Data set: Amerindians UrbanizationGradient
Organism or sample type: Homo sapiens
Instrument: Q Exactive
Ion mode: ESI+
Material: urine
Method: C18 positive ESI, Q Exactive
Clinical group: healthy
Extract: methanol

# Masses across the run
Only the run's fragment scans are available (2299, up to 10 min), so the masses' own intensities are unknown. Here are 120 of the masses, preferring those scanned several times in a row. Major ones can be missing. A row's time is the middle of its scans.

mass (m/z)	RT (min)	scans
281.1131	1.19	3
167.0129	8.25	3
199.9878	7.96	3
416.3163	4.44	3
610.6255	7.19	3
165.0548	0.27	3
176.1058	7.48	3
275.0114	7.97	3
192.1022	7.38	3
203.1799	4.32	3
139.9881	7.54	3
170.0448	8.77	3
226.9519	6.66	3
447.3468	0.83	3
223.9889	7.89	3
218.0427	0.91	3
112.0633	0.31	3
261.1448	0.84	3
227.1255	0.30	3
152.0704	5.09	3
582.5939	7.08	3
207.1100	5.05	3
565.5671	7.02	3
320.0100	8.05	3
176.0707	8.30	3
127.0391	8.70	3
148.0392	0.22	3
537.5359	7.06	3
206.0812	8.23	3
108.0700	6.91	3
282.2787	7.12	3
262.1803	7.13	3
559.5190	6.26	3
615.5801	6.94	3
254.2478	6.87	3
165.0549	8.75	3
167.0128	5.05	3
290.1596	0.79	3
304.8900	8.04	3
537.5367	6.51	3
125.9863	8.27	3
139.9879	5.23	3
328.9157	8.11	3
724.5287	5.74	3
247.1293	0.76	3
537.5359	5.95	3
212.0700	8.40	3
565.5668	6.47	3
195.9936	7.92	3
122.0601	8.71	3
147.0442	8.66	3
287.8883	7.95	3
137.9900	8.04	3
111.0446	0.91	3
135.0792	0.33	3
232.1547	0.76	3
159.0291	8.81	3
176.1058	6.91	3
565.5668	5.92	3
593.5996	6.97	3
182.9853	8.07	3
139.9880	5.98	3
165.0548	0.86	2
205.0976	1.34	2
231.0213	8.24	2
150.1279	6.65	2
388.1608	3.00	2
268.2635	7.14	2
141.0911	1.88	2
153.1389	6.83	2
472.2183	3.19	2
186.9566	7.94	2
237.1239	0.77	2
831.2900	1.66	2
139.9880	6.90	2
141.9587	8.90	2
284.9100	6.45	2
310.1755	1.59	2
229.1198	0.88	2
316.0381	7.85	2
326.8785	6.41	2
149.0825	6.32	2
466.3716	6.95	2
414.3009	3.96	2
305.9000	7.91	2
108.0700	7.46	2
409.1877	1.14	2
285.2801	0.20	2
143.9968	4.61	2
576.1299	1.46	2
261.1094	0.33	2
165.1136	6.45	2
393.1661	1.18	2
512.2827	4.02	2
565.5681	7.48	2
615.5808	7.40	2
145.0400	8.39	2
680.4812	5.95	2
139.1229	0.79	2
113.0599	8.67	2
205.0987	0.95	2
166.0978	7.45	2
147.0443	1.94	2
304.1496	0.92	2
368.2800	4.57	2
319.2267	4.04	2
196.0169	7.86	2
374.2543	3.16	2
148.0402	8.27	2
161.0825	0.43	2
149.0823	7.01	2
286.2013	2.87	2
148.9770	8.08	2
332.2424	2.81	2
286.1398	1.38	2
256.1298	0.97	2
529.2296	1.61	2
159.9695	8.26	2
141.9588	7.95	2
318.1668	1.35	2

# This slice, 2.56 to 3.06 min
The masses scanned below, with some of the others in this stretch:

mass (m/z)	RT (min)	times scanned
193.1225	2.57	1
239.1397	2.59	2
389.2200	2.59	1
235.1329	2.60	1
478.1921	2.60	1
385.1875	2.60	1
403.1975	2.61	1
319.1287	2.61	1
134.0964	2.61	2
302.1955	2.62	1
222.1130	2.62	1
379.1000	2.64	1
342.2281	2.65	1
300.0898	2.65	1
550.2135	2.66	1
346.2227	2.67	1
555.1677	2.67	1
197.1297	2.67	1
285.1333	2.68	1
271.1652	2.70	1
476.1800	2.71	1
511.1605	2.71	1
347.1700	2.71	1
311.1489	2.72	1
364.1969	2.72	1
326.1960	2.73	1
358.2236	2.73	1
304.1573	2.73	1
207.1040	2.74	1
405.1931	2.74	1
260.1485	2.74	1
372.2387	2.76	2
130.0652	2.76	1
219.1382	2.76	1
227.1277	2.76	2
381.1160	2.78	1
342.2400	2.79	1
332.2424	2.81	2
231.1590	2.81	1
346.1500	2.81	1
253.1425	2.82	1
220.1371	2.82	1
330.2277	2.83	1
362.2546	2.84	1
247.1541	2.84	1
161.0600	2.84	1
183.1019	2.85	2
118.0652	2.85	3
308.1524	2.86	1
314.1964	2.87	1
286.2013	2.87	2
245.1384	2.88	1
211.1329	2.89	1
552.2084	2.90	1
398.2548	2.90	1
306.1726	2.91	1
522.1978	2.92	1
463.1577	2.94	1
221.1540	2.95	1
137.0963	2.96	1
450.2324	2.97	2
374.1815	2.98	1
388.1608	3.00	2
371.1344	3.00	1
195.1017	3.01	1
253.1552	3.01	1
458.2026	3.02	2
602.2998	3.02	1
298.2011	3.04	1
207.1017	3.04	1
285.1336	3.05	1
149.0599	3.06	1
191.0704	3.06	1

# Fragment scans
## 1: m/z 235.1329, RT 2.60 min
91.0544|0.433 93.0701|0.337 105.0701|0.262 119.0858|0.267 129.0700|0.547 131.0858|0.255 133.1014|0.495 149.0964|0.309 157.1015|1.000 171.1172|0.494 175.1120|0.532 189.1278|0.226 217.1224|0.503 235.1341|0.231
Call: Ion formula C14H19O3+; adduct and structure open. Confidence 1.00.
Fragment ions: m/z 235.1341 precursor; m/z 217.1224 C14H17O2+; m/z 189.1278 C13H17O+; m/z 175.1120 C12H15O+; m/z 171.1172 C13H15+; m/z 157.1015 C12H13+; m/z 149.0964 C10H13O+; m/z 133.1014 C10H13+; m/z 131.0858 C10H11+; m/z 129.0700 C10H9+; m/z 119.0858 C9H11+; m/z 105.0701 C8H9+; m/z 93.0701 C7H9+; m/z 91.0544 C7H7+

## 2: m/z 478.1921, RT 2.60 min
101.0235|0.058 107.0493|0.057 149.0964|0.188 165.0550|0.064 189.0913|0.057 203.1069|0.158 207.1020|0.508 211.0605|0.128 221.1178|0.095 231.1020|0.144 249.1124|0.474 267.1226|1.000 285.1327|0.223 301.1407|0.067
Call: Ion C20H32NO12+, likely [M+NH4]+ of C20H28O12; structure open. Confidence 0.99.
Fragment ions: m/z 285.1327 C14H21O6+; m/z 267.1226 C14H19O5+; m/z 249.1124 C14H17O4+; m/z 231.1020 C14H15O3+; m/z 221.1178 C13H17O3+; m/z 211.0605 C10H11O5+; m/z 207.1020 C12H15O3+; m/z 203.1069 C13H15O2+; m/z 189.0913 C12H13O2+; m/z 165.0550 C9H9O3+; m/z 149.0964 C10H13O+; m/z 107.0493 C7H7O+; m/z 101.0235 C4H5O3+

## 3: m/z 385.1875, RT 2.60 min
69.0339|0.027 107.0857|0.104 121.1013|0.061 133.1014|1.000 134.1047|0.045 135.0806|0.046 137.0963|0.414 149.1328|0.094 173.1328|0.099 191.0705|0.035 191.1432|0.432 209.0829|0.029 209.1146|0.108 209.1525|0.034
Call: Level 3: related to the [M+H-H2O]+ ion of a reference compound, CC(=O)CCC1=C(C)C(OC2OC(CO)C(O)C(O)C2O)C(O)CC1(C)C, with +O -H2 (+13.9793 Da). Ion formula C19H29O8+. Treat the relationship as a lead only.
Fragment ions: m/z 191.1432 C13H19O+; m/z 173.1328 C13H17+; m/z 149.1328 C11H17+; m/z 137.0963 C9H13O+; m/z 135.0806 C9H11O+; m/z 133.1014 C10H13+; m/z 121.1013 C9H13+; m/z 107.0857 C8H11+

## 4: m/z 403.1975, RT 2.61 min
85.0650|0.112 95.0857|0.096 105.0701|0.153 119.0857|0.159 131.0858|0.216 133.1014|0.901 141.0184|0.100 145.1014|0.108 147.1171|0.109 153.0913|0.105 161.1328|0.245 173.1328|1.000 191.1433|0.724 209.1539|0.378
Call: Level 3: related to the [M+H-H2O]+ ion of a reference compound, CC(=O)CCC1=C(C)C(OC2OC(CO)C(O)C(O)C2O)C(O)CC1(C)C, with +O2 (+31.9898 Da). That gives C19H31O9+. Suggests two more oxygens. Treat the relationship as a lead only.
Fragment ions: m/z 209.1539 C13H21O2+; m/z 191.1433 C13H19O+; m/z 173.1328 C13H17+; m/z 153.0913 C9H13O2+; m/z 147.1171 C11H15+; m/z 145.1014 C11H13+; m/z 141.0184 C6H5O4+; m/z 133.1014 C10H13+; m/z 131.0858 C10H11+; m/z 119.0857 C9H11+; m/z 105.0701 C8H9+; m/z 95.0857 C7H11+

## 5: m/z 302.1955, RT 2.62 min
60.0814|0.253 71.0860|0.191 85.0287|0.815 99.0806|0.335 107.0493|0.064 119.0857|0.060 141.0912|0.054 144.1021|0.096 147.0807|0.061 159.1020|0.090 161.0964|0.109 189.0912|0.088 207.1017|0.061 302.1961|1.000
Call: Lipid: CAR 8:1;O (C15H27NO5, [M+H]+).
Fragment ions: m/z 302.1961 precursor; m/z 207.1017 C12H15O3+; m/z 189.0912 C12H13O2+; m/z 161.0964 C11H13O+; m/z 159.1020 C8H15O3+; m/z 147.0807 C10H11O+; m/z 144.1021 C7H14NO2+; m/z 141.0912 C8H13O2+; m/z 119.0857 C9H11+; m/z 107.0493 C7H7O+; m/z 99.0806 C6H11O+; m/z 85.0287 C4H5O2+; m/z 71.0860 C5H11+; m/z 60.0814 C3H10N+

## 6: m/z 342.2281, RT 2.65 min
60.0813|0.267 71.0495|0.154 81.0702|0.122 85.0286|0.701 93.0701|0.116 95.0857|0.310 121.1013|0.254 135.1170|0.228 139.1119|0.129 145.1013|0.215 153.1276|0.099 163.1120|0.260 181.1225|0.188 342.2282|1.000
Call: CAR 11:2;O, C18H31NO5, [M+H]+; acylcarnitine by its class-specific fragments.
Fragment ions: m/z 342.2282 precursor; m/z 181.1225 C11H17O2+; m/z 163.1120 C11H15O+; m/z 153.1276 C10H17O+; m/z 145.1013 C11H13+; m/z 139.1119 C9H15O+; m/z 135.1170 C10H15+; m/z 121.1013 C9H13+; m/z 95.0857 C7H11+; m/z 93.0701 C7H9+; m/z 85.0286 C4H5O2+; m/z 81.0702 C6H9+; m/z 71.0495 C4H7O+; m/z 60.0813 C3H10N+

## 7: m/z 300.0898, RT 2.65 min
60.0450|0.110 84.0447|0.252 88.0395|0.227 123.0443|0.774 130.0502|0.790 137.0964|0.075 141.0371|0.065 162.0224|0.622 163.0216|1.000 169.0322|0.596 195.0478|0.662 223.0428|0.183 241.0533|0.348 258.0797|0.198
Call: Ion C13H18NO5S+, likely [M+H]+ of C13H17NO5S; structure open. Confidence 0.99. Likely class: Carboxylic acids and derivatives.
Fragment ions: m/z 258.0797 C11H16NO4S+; m/z 241.0533 C11H13O4S+; m/z 223.0428 C11H11O3S+; m/z 195.0478 C10H11O2S+; m/z 169.0322 C8H9O2S+; m/z 163.0216 C9H7OS+; m/z 162.0224 C5H8NO3S+; m/z 141.0371 C7H9OS+; m/z 137.0964 C9H13O+; m/z 130.0502 C5H8NO3+; m/z 123.0443 C7H7O2+; m/z 88.0395 C3H6NO2+; m/z 84.0447 C4H6NO+; m/z 60.0450 C2H6NO+

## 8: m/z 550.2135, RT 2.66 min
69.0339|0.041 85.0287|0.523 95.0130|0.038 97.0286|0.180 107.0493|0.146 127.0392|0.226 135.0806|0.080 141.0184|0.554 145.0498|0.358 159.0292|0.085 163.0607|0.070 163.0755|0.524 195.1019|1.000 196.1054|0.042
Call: Ion C23H36NO14+, likely [M+NH4]+ of C23H32O14; structure open. Confidence 0.98. Likely class: Organooxygen compounds.
Fragment ions: m/z 195.1019 C11H15O3+; m/z 163.0755 C10H11O2+; m/z 163.0607 C6H11O5+; m/z 159.0292 C6H7O5+; m/z 145.0498 C6H9O4+; m/z 141.0184 C6H5O4+; m/z 135.0806 C9H11O+; m/z 127.0392 C6H7O3+; m/z 107.0493 C7H7O+; m/z 97.0286 C5H5O2+; m/z 85.0287 C4H5O2+; m/z 69.0339 C4H5O+

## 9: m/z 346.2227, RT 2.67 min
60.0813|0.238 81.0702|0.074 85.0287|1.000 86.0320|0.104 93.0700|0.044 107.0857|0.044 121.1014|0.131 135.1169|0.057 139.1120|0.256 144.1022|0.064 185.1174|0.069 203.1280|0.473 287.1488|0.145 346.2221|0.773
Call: Lipid: CAR 10:1;O2 (C17H31NO6, [M+H]+).
Fragment ions: m/z 346.2221 precursor; m/z 287.1488 C14H23O6+; m/z 203.1280 C10H19O4+; m/z 185.1174 C10H17O3+; m/z 144.1022 C7H14NO2+; m/z 139.1120 C9H15O+; m/z 135.1169 C10H15+; m/z 121.1014 C9H13+; m/z 107.0857 C8H11+; m/z 93.0700 C7H9+; m/z 85.0287 C4H5O2+; m/z 81.0702 C6H9+; m/z 60.0813 C3H10N+

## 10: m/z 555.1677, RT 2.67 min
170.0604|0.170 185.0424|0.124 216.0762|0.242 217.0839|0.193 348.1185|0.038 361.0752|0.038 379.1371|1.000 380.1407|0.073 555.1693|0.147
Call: Elutes with scan 8, and the two masses fit one molecule, C23H32O14, as [M+NH4]+ there and [M+Na]+ here. The ion is then C23H32NaO14+.
Fragment ions: m/z 555.1693 precursor; m/z 379.1371 C17H24NaO8+; m/z 217.0839 C11H14NaO3+; m/z 216.0762 C11H13NaO3+•; m/z 185.0424 C6H10NaO5+

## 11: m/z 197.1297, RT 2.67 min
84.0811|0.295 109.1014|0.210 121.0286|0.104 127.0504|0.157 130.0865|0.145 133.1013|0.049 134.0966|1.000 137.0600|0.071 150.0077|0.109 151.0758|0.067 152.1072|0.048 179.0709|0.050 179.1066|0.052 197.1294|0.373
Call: Ion formula C10H17N2O2+; adduct and structure open. May be an in-source fragment. Confidence 1.00.
Fragment ions: m/z 197.1294 precursor; m/z 152.1072 C9H14NO+; m/z 151.0758 C9H11O2+; m/z 137.0600 C8H9O2+; m/z 134.0966 C9H12N+; m/z 130.0865 C6H12NO2+; m/z 127.0504 C5H7N2O2+; m/z 109.1014 C8H13+; m/z 84.0811 C5H10N+

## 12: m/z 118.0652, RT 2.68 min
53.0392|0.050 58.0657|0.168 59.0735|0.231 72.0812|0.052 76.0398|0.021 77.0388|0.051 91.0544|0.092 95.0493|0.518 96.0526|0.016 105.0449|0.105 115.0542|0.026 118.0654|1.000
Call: Ion formula C8H8N+; adduct and structure open.

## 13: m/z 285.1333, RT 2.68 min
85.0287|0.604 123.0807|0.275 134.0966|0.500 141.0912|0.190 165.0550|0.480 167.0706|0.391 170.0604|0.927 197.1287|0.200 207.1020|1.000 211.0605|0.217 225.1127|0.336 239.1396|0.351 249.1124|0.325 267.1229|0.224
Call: Ion C14H21O6+, likely [M+H]+ of C14H20O6; structure open. Confidence 0.94.
Structure candidates for C14H20O6 [M+H]+, most likely first: Cc1c(CCCC(C)O)oc(CCC(=O)O)c1C(=O)O, p=21%; something else, p=79%
Fragment ions: m/z 267.1229 C14H19O5+; m/z 249.1124 C14H17O4+; m/z 225.1127 C12H17O4+; m/z 211.0605 C10H11O5+; m/z 207.1020 C12H15O3+; m/z 167.0706 C9H11O3+; m/z 165.0550 C9H9O3+; m/z 141.0912 C8H13O2+; m/z 123.0807 C8H11O+; m/z 85.0287 C4H5O2+

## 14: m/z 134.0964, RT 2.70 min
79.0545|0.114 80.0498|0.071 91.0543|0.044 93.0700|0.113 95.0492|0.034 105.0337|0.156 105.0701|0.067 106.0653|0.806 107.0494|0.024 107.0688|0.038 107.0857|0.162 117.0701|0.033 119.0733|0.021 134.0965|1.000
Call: Ion formula C9H12N+; adduct and structure open. May be an in-source fragment. Confidence 1.00.
Fragment ions: m/z 134.0965 precursor; m/z 117.0701 C9H9+; m/z 107.0857 C8H11+; m/z 106.0653 C7H8N+; m/z 105.0701 C8H9+; m/z 93.0700 C7H9+; m/z 91.0543 C7H7+; m/z 80.0498 C5H6N+; m/z 79.0545 C6H7+

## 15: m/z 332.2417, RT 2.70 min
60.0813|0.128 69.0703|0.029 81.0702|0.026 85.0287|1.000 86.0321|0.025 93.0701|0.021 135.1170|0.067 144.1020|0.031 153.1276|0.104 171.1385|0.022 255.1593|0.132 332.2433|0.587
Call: acylcarnitine; CAR 10:0;O; C17H33NO5; [M+H]+.
Fragment ions: m/z 332.2433 precursor; m/z 255.1593 C14H23O4+; m/z 153.1276 C10H17O+; m/z 135.1170 C10H15+; m/z 85.0287 C4H5O2+; m/z 60.0813 C3H10N+

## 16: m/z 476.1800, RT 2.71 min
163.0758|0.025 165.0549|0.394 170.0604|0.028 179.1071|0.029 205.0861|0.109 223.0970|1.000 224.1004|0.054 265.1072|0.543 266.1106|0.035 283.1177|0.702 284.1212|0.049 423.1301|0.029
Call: Ion C20H30NO12+, likely [M+NH4]+ of C20H26O12; structure open. Confidence 0.99.
Fragment ions: m/z 283.1177 C14H19O6+; m/z 265.1072 C14H17O5+; m/z 223.0970 C12H15O4+; m/z 205.0861 C12H13O3+; m/z 165.0549 C9H9O3+

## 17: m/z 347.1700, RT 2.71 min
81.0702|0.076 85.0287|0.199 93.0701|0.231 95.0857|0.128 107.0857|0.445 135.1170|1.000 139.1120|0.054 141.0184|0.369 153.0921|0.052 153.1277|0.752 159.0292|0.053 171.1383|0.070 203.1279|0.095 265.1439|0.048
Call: Ion C16H27O8+, likely [M+H]+ of C16H26O8; structure open. Confidence 0.85.
Fragment ions: m/z 265.1439 C15H21O4+; m/z 203.1279 C10H19O4+; m/z 171.1383 C10H19O2+; m/z 159.0292 C6H7O5+; m/z 153.1277 C10H17O+; m/z 153.0921 C9H13O2+; m/z 141.0184 C6H5O4+; m/z 139.1120 C9H15O+; m/z 135.1170 C10H15+; m/z 107.0857 C8H11+; m/z 95.0857 C7H11+; m/z 93.0701 C7H9+; m/z 85.0287 C4H5O2+; m/z 81.0702 C6H9+

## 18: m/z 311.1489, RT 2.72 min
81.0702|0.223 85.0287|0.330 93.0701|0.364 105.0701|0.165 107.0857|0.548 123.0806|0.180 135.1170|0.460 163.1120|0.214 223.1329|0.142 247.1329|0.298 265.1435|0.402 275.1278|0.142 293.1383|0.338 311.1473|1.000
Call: Comes out with scan 17, and together they fit one molecule, C16H26O8, as [M+H]+ there and [M+H-2H2O]+ here. The ion is then C16H23O6+.
Structure candidates for C16H22O6 [M+H]+, most likely first: CC1=C(C(=O)O)OC2OC3(C)CCC4C(C)CCC1C24OO3, p=18%; CC1CCC2C(C3CO3)C(=O)OC3OC4(C)CCC1C32OO4, p=9%; something else, p=73%
Fragment ions: m/z 311.1473 precursor; m/z 293.1383 C16H21O5+; m/z 275.1278 C16H19O4+; m/z 265.1435 C15H21O4+; m/z 247.1329 C15H19O3+; m/z 223.1329 C13H19O3+; m/z 163.1120 C11H15O+; m/z 135.1170 C10H15+; m/z 123.0806 C8H11O+; m/z 107.0857 C8H11+; m/z 105.0701 C8H9+; m/z 93.0701 C7H9+; m/z 85.0287 C4H5O2+; m/z 81.0702 C6H9+

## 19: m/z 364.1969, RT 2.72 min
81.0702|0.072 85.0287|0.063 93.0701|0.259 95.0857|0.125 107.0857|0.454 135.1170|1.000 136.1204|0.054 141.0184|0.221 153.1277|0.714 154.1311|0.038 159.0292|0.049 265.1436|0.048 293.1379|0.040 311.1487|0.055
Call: Appears at about the same time as scan 17, and together they fit one molecule, C16H26O8, as [M+H]+ there and [M+NH4]+ here. The ion is then C16H30NO8+.
Fragment ions: m/z 159.0292 C6H7O5+; m/z 153.1277 C10H17O+; m/z 141.0184 C6H5O4+; m/z 135.1170 C10H15+; m/z 107.0857 C8H11+; m/z 95.0857 C7H11+; m/z 93.0701 C7H9+; m/z 85.0287 C4H5O2+; m/z 81.0702 C6H9+

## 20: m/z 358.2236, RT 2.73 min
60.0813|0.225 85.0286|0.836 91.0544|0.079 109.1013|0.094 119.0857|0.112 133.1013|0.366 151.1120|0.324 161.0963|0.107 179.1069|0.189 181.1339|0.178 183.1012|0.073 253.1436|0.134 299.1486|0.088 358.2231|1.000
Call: [M+H]+ of CAR 11:2;O2, C18H31NO6 (rule-based lipid annotation).
Fragment ions: m/z 358.2231 precursor; m/z 299.1486 C15H23O6+; m/z 253.1436 C14H21O4+; m/z 183.1012 C10H15O3+; m/z 179.1069 C11H15O2+; m/z 161.0963 C11H13O+; m/z 151.1120 C10H15O+; m/z 133.1013 C10H13+; m/z 119.0857 C9H11+; m/z 109.1013 C8H13+; m/z 91.0544 C7H7+; m/z 85.0286 C4H5O2+; m/z 60.0813 C3H10N+

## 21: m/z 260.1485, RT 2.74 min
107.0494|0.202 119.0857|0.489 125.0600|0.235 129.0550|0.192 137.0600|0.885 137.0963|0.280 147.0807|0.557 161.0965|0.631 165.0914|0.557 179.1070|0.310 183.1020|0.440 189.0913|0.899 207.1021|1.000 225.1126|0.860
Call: Ion C12H22NO5+, likely [M+NH4]+ of C12H18O5; structure open. Confidence 0.91.
Fragment ions: m/z 225.1126 C12H17O4+; m/z 207.1021 C12H15O3+; m/z 189.0913 C12H13O2+; m/z 183.1020 C10H15O3+; m/z 179.1070 C11H15O2+; m/z 165.0914 C10H13O2+; m/z 161.0965 C11H13O+; m/z 147.0807 C10H11O+; m/z 137.0963 C9H13O+; m/z 137.0600 C8H9O2+; m/z 129.0550 C6H9O3+; m/z 125.0600 C7H9O2+; m/z 119.0857 C9H11+; m/z 107.0494 C7H7O+

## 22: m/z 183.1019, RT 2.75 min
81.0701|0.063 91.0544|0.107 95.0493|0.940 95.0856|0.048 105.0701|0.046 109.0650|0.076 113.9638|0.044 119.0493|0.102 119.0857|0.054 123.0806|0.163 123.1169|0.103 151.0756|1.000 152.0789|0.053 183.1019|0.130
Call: Ion formula C10H15O3+; adduct and structure open. Confidence 1.00.
Fragment ions: m/z 183.1019 precursor; m/z 151.0756 C9H11O2+; m/z 123.0806 C8H11O+; m/z 119.0857 C9H11+; m/z 119.0493 C8H7O+; m/z 109.0650 C7H9O+; m/z 105.0701 C8H9+; m/z 95.0856 C7H11+; m/z 95.0493 C6H7O+; m/z 91.0544 C7H7+; m/z 81.0701 C6H9+

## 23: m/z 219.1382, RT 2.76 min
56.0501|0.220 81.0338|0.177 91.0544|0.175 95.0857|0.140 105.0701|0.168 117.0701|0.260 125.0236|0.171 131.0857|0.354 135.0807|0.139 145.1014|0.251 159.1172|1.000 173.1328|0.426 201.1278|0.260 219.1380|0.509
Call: Ion formula C14H19O2+; adduct and structure open. Confidence 1.00.
Fragment ions: m/z 219.1380 precursor; m/z 201.1278 C14H17O+; m/z 173.1328 C13H17+; m/z 159.1172 C12H15+; m/z 145.1014 C11H13+; m/z 135.0807 C9H11O+; m/z 131.0857 C10H11+; m/z 117.0701 C9H9+; m/z 105.0701 C8H9+; m/z 95.0857 C7H11+; m/z 91.0544 C7H7+; m/z 81.0338 C5H5O+

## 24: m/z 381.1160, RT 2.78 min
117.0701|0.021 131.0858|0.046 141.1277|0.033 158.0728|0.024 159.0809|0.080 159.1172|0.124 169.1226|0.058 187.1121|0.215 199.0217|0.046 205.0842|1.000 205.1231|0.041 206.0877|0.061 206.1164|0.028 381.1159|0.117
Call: Ion C16H22NaO9+, likely [M+Na]+ of C16H22O9; structure open. Confidence 0.97.
Fragment ions: m/z 381.1159 precursor; m/z 205.1231 C13H17O2+; m/z 205.0842 C10H14NaO3+; m/z 199.0217 C6H8NaO6+; m/z 187.1121 C13H15O+; m/z 169.1226 C10H17O2+; m/z 159.1172 C12H15+; m/z 159.0809 C11H11O+; m/z 131.0858 C10H11+

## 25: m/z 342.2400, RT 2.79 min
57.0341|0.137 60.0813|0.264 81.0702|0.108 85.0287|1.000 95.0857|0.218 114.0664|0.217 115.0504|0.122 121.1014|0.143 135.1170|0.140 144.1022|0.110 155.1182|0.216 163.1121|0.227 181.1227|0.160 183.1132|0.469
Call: By mass alone: 135.1170 C10H15+, 121.1014 C9H13+, 115.0504 C4H7N2O2+, 95.0857 C7H11+, 85.0287 C4H5O2+, 81.0702 C6H9+, 60.0813 C3H10N+, 57.0341 C3H5O+. Often a marker: 85.0287 (the acylcarnitine marker); isomers are possible. Tentative formulas, best first: C17H32N3O4+, score 0.16.

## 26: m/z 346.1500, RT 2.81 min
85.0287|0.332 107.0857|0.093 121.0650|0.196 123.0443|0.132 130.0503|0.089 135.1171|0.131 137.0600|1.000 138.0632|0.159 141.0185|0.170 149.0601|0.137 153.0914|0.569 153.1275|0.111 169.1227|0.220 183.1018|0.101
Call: Best ion formula, uncertain: C15H24NO8+. Confidence 0.57.
Fragment ions: m/z 183.1018 C10H15O3+; m/z 169.1227 C10H17O2+; m/z 153.1275 C10H17O+; m/z 153.0914 C9H13O2+; m/z 149.0601 C9H9O2+; m/z 141.0185 C6H5O4+; m/z 137.0600 C8H9O2+; m/z 135.1171 C10H15+; m/z 130.0503 C5H8NO3+; m/z 123.0443 C7H7O2+; m/z 121.0650 C8H9O+; m/z 107.0857 C8H11+; m/z 85.0287 C4H5O2+

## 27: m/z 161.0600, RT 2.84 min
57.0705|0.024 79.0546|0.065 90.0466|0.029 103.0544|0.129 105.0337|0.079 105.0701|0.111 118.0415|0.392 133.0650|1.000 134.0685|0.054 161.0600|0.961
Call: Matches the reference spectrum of 4-Methoxycinnamic acid. Formula C10H10O3, ion [M+H-H2O]+, structure COc1ccc(C=CC(=O)O)cc1.
Fragment ions: m/z 161.0600 precursor; m/z 133.0650 C9H9O+; m/z 118.0415 C8H6O+•; m/z 105.0701 C8H9+; m/z 103.0544 C8H7+; m/z 79.0546 C6H7+

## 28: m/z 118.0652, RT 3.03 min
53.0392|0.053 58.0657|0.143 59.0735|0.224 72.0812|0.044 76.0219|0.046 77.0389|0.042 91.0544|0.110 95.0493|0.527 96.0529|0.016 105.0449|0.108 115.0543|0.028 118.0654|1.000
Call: Ion formula C8H8N+; adduct and structure open.

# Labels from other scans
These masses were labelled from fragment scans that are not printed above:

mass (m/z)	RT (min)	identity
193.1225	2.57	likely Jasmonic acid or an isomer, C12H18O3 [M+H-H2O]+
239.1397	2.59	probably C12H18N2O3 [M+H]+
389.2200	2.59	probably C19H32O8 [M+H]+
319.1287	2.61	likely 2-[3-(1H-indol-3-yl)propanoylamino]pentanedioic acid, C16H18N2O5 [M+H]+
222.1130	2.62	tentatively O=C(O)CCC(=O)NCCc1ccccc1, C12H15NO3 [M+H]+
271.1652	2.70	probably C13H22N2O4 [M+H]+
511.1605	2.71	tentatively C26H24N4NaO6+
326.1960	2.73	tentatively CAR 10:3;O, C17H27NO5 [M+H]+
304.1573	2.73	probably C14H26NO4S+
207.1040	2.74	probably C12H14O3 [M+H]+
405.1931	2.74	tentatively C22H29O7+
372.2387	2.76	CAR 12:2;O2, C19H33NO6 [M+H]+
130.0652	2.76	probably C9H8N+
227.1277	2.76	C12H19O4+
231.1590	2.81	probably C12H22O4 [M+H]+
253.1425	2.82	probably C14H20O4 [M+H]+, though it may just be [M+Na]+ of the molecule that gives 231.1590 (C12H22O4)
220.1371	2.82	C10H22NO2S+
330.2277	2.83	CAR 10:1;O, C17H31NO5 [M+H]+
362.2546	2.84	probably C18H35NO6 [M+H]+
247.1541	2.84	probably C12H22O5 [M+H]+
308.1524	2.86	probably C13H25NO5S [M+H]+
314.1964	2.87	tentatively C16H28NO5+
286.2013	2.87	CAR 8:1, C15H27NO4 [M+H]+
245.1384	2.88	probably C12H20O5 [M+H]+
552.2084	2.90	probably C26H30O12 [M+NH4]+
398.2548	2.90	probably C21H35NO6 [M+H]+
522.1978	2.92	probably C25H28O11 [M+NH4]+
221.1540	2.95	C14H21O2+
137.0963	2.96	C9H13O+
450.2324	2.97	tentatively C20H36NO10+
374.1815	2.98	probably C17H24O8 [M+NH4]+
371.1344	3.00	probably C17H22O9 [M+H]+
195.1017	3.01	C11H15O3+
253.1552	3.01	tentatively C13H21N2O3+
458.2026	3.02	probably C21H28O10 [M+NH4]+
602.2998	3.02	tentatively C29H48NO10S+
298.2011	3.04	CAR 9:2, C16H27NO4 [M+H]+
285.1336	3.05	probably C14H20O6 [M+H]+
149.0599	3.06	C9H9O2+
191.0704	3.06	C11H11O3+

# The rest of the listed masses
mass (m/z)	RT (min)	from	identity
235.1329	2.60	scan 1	C14H19O3+
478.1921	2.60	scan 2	probably C20H28O12 [M+NH4]+
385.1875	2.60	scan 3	C19H29O8+
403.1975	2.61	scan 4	C19H31O9+
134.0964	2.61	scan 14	C9H12N+
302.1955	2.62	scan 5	CAR 8:1;O, C15H27NO5 [M+H]+
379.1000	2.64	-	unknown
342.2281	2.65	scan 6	CAR 11:2;O, C18H31NO5 [M+H]+
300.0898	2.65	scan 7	probably C13H17NO5S [M+H]+
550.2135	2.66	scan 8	probably C23H32O14 [M+NH4]+
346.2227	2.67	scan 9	CAR 10:1;O2, C17H31NO6 [M+H]+
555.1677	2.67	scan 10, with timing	probably [M+Na]+ of the molecule that gives 550.2135 (C23H32O14)
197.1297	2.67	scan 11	C10H17N2O2+
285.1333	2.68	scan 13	probably C14H20O6 [M+H]+
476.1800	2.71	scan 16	probably C20H26O12 [M+NH4]+
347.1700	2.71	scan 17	probably C16H26O8 [M+H]+
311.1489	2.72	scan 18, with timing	probably [M+H-2H2O]+ of the molecule that gives 347.1700 (C16H26O8)
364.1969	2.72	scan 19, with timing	probably [M+NH4]+ of the molecule that gives 347.1700 (C16H26O8)
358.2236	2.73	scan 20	CAR 11:2;O2, C18H31NO6 [M+H]+
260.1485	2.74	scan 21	probably C12H18O5 [M+NH4]+
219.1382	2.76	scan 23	C14H19O2+
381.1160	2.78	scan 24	probably C16H22O9 [M+Na]+
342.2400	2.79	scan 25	unknown
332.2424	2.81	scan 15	CAR 10:0;O, C17H33NO5 [M+H]+
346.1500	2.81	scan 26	tentatively C15H24NO8+
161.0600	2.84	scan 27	putatively 4-Methoxycinnamic acid, C10H10O3 [M+H-H2O]+
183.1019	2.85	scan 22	C10H15O3+
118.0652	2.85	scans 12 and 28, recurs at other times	probably C8H8N+ (perhaps background, or a peak's tail)
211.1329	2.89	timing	probably [M+H-2H2O]+ of the molecule that gives 247.1541 (C12H22O5)
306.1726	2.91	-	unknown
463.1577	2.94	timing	probably [M+Na]+ of the molecule that gives 458.2026 (C21H28O10)
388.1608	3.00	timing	probably [M+NH4]+ of the molecule that gives 371.1344 (C17H22O9)
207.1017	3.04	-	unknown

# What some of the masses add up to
- At 2.66 min, 2 masses probably come from one molecule, C23H32O14: 550.2135 [M+NH4]+ and 555.1677 [M+Na]+.
- At 2.71 min, 3 masses probably come from one molecule, C16H26O8: 347.1700 [M+H]+, 364.1969 [M+NH4]+ and 311.1489 [M+H-2H2O]+.
- At 2.84 min, 2 masses probably come from one molecule, C12H22O5: 247.1541 [M+H]+ and 211.1329 [M+H-2H2O]+.
- At 3.00 min, 2 masses probably come from one molecule, C17H22O9: 371.1344 [M+H]+ and 388.1608 [M+NH4]+.
- At 3.02 min, 2 masses probably come from one molecule, C21H28O10: 458.2026 [M+NH4]+ and 463.1577 [M+Na]+.